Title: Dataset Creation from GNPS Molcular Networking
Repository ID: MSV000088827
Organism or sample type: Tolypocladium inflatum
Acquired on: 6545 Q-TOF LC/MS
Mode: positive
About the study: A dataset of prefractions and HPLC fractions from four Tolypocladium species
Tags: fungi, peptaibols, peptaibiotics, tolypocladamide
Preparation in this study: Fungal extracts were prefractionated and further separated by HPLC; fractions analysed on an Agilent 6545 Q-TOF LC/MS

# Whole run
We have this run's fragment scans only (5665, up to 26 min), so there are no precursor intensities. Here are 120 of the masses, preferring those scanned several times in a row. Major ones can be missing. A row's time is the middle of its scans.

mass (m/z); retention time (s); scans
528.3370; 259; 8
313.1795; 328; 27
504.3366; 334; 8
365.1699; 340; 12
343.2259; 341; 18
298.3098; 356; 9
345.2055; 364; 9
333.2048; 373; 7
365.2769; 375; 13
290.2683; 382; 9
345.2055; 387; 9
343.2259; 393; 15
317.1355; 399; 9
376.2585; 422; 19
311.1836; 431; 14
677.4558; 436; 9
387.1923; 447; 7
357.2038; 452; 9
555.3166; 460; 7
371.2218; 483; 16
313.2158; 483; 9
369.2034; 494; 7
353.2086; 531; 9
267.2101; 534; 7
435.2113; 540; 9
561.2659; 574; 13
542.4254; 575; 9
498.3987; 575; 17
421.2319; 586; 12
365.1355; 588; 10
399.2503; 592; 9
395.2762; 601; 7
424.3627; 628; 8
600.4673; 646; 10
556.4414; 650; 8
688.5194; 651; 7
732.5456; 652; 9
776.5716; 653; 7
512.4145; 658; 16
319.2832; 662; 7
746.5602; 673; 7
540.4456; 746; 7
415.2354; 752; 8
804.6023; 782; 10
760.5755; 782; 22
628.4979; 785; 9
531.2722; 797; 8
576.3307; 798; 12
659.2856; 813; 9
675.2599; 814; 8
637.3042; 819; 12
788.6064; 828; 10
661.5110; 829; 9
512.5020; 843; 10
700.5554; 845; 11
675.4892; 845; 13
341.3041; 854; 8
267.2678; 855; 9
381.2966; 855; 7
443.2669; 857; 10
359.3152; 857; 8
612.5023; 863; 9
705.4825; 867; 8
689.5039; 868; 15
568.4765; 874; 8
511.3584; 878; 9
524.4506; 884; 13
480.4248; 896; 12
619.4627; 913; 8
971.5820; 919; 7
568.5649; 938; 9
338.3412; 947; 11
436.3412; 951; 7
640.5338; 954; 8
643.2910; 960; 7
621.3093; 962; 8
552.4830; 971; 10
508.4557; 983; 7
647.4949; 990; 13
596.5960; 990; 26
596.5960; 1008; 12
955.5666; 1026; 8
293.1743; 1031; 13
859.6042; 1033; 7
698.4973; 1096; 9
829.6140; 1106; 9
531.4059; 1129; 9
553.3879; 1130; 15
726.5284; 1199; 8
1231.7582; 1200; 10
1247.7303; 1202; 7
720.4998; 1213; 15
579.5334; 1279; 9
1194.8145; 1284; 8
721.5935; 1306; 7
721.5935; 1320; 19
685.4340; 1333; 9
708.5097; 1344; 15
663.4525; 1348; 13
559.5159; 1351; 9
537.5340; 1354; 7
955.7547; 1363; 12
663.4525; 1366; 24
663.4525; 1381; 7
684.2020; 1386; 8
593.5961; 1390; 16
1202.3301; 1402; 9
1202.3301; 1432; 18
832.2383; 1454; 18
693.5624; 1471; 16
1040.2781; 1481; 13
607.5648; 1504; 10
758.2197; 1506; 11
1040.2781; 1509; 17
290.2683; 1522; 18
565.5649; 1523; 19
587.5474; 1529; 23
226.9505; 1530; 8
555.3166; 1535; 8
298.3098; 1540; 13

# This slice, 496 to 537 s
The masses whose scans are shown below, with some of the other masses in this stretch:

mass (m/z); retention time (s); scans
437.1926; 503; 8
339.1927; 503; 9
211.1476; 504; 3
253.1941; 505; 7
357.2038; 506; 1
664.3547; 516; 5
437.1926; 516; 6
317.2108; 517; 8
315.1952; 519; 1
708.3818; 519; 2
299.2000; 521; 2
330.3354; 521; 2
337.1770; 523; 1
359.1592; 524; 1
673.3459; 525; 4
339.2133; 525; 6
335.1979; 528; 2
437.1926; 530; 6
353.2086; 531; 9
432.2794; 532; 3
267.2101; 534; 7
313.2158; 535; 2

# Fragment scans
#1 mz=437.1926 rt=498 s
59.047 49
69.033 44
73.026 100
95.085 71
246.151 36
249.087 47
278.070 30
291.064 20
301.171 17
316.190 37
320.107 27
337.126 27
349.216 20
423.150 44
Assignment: Tentative composition C24H30NaO6+. A better scan would help confirm this.

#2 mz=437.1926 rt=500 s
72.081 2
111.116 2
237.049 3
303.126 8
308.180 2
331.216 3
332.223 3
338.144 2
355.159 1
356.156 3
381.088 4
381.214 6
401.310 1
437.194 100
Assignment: Tentative composition C24H30NaO6+. A better scan would help confirm this.

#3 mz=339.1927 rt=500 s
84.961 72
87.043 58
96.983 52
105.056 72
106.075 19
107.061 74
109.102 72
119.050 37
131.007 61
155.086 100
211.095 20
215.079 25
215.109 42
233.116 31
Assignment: Tentative composition C20H28NaO3+. A better scan would help confirm this.

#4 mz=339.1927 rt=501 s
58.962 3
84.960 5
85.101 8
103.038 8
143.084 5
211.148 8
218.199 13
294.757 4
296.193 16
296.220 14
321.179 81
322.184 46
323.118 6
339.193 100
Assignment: Tentative composition C20H28NaO3+.

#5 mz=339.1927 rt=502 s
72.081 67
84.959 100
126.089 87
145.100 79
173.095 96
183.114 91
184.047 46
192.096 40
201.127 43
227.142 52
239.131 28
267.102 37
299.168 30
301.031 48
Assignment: Tentative composition C20H28NaO3+. A better scan would help confirm this. Some main peaks are unassigned, so the spectrum may be mixed.

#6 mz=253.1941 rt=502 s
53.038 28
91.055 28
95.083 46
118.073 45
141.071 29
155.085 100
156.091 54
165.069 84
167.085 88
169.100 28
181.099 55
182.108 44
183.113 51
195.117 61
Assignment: Tentative composition C19H25+. Some main peaks are unassigned, so the spectrum may be mixed.

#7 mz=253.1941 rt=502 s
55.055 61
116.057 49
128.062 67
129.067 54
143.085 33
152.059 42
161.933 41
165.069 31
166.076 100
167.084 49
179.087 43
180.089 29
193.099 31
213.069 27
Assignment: Tentative composition C19H25+. A better scan would help confirm this. Some main peaks are unassigned, so the spectrum may be mixed.

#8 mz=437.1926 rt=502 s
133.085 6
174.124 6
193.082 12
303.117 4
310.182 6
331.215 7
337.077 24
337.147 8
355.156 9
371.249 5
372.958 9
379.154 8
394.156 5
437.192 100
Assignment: Tentative composition C24H30NaO6+. A better scan would help confirm this.

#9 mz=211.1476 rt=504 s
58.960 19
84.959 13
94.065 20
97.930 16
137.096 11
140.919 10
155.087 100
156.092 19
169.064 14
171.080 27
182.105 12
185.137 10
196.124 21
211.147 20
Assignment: Tentative composition C16H19+. Possibly formed in the source.

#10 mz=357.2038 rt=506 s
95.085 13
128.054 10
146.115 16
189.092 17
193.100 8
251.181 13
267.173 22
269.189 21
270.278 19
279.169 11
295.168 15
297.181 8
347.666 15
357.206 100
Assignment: Tentative composition C20H30NaO4+. This ion alone may not settle the call.

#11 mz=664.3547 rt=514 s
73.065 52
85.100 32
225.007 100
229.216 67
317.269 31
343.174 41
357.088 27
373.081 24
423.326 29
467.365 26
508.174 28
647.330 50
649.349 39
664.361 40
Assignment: The ion is C28H58NO14S+. A better scan would help confirm this. (p = 0.91).
Peak formulas, by exact mass: 73.065 C4H9O+; 225.007 C6H9O7S+; 229.216 C14H29O2+; 317.269 C18H37O4+; 647.330 C28H55O14S+ (NH3 lost); 664.361 precursor

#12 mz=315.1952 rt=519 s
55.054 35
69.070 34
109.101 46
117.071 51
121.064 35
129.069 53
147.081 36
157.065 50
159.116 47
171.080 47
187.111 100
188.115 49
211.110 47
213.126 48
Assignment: Small ions: 159.116 C12H15+, 129.069 C10H9+, 117.071 C9H9+, 109.101 C8H13+, 69.070 C5H9+, 55.054 C4H7+. Formula: undetermined. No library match.

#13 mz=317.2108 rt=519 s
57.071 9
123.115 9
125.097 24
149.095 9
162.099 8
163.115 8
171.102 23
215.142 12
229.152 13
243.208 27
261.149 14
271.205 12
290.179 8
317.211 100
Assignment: C20H29O3+; most likely C20H28O3 as [M+H]+. No structure assigned.

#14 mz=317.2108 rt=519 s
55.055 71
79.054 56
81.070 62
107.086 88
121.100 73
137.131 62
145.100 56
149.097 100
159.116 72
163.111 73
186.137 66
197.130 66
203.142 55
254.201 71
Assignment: C20H29O3+; most likely C20H28O3 as [M+H]+. No structure assigned. (p = 0.78).
Peak formulas, by exact mass: 55.055 C4H7+; 79.054 C6H7+; 81.070 C6H9+; 107.086 C8H11+; 121.100 C9H13+; 145.100 C11H13+; 149.097 C10H13O+; 159.116 C12H15+; 163.111 C11H15O+; 203.142 C14H19O+; 254.201 C19H26+•

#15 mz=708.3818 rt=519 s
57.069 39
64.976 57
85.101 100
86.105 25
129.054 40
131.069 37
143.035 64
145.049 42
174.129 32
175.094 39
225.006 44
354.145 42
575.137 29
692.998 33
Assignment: Small ions: 85.101 C6H13+, 57.069 C4H9+. Formula: undetermined. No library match.

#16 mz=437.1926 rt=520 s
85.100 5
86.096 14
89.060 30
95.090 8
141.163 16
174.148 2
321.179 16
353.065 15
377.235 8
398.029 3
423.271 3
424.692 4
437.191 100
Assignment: Small ions: 141.163 C10H21+, 89.060 C4H9O2+, 86.096 C5H12N+, 85.100 C6H13+. Often a marker: 89.060 (polyethylene glycol unit), 86.096 (leucine or isoleucine immonium); isomers are possible. Formula: undetermined. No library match.

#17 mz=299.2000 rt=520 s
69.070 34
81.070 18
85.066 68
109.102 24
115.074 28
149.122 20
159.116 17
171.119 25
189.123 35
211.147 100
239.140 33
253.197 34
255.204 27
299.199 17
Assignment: The ion is C20H27O2+.

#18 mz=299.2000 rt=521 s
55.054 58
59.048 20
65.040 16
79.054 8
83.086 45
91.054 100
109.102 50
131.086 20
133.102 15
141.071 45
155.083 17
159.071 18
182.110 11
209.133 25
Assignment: Tentative composition C20H27O2+. (p = 0.79).
Peak formulas, by exact mass: 55.054 C4H7+; 59.048 C3H7O+; 79.054 C6H7+; 83.086 C6H11+; 91.054 C7H7+; 131.086 C10H11+; 141.071 C11H9+; 209.133 C16H17+ (C4H10O2 lost)

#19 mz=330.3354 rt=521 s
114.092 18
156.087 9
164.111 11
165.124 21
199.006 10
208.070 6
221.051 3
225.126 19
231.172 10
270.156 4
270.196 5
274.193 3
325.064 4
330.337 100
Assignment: Tentative composition C20H44NO2+. A better scan would help confirm this.

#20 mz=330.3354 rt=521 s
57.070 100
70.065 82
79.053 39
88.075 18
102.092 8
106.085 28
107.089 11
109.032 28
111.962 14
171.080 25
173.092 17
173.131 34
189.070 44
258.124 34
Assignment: The ion is C20H44NO2+.

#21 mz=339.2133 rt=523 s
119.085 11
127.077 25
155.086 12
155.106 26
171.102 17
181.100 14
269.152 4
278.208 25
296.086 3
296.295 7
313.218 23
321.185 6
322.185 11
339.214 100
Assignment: Small ions: 171.102 C9H15O3+, 155.086 C12H11+, 119.085 C9H11+. Formula: undetermined. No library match.

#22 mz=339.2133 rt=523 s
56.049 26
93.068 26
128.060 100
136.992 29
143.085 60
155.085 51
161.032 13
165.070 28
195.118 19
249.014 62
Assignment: Small ions: 155.085 C12H11+, 143.085 C11H11+, 56.049 C3H6N+. Formula: undetermined. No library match.

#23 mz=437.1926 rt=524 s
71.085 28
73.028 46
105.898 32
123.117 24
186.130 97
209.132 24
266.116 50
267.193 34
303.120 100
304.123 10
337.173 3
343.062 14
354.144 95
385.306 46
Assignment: Tentative composition C24H30NaO6+. A better scan would help confirm this. (p = 0.76).
Peak formulas, by exact mass: 71.085 C5H11+; 73.028 C3H5O2+; 123.117 C9H15+; 209.132 C16H17+; 303.120 C15H20NaO5+

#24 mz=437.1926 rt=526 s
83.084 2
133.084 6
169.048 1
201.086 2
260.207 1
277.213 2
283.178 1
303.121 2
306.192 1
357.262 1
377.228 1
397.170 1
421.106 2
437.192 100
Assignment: Tentative composition C24H30NaO6+. A better scan would help confirm this.

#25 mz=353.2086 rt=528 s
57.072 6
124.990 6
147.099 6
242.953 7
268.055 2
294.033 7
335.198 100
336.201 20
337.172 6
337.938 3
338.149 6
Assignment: Mass differences fit H2O to 335.198. Formula: undetermined. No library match.

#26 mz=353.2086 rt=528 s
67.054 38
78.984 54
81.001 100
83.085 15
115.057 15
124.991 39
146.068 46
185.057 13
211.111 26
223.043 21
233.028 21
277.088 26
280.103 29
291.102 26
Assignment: Small ions: 83.085 C6H11+, 67.054 C5H7+. Formula: undetermined. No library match.

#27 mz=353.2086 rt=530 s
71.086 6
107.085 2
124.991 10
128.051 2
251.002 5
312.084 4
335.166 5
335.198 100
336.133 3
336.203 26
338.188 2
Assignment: Mass differences fit H2O to 335.198. Small ions: 71.086 C5H11+. Formula candidates: C18H29N2O5+, score 0.14. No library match.

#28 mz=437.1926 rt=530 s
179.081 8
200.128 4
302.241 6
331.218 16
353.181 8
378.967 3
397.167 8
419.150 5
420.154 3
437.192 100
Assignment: Tentative composition C24H30NaO6+. A better scan would help confirm this.

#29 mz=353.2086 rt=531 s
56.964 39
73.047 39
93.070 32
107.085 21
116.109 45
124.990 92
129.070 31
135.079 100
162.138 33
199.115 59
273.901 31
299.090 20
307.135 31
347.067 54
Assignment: Small ions: 129.070 C10H9+, 107.085 C8H11+, 93.070 C7H9+. Formula: undetermined. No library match.

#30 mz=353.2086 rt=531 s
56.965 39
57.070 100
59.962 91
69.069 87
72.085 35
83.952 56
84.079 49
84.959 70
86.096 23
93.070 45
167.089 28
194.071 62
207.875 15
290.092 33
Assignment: Small ions: 93.070 C7H9+, 86.096 C5H12N+, 69.069 C5H9+, 57.070 C4H9+. Often a marker: 86.096 (leucine or isoleucine immonium); isomers are possible. Formula: undetermined. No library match.

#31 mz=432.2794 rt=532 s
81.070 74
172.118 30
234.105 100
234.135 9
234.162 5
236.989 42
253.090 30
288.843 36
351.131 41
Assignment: Small ions: 172.118 C6H14N5O+, 81.070 C6H9+. Formula: undetermined. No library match.

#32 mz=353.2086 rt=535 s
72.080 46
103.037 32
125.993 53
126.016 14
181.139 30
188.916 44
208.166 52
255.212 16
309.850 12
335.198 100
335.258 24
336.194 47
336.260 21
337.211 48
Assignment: Mass differences fit H2O to 335.198. Small ions: 72.080 C4H10N+. Formula: undetermined. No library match.

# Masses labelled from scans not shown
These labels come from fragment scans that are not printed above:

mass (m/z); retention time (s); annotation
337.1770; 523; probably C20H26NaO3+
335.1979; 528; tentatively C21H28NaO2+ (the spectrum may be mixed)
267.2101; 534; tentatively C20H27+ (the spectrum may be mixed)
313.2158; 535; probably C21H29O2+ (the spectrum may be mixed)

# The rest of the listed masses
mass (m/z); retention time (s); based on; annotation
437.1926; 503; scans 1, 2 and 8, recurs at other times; tentatively C24H30NaO6+ (perhaps background, or a peak's tail)
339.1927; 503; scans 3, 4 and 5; tentatively C20H28NaO3+
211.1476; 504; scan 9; tentatively C16H19+
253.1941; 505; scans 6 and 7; tentatively C19H25+ (the spectrum may be mixed)
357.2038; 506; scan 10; tentatively C20H30NaO4+
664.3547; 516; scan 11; probably C28H58NO14S+
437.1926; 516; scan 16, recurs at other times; unlabelled (perhaps background, or a peak's tail)
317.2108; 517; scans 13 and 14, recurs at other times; probably C20H28O3 [M+H]+ (perhaps background, or a peak's tail)
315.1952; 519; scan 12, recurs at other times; unlabelled (perhaps background, or a peak's tail)
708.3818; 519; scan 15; unlabelled
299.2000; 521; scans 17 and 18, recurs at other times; probably C20H27O2+ (perhaps background, or a peak's tail)
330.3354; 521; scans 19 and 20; tentatively C20H44NO2+
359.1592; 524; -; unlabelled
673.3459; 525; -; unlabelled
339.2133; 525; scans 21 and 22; unlabelled
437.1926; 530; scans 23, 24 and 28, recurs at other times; tentatively C24H30NaO6+ (perhaps background, or a peak's tail)
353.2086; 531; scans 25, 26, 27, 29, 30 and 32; unlabelled
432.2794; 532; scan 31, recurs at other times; unlabelled (perhaps background, or a peak's tail)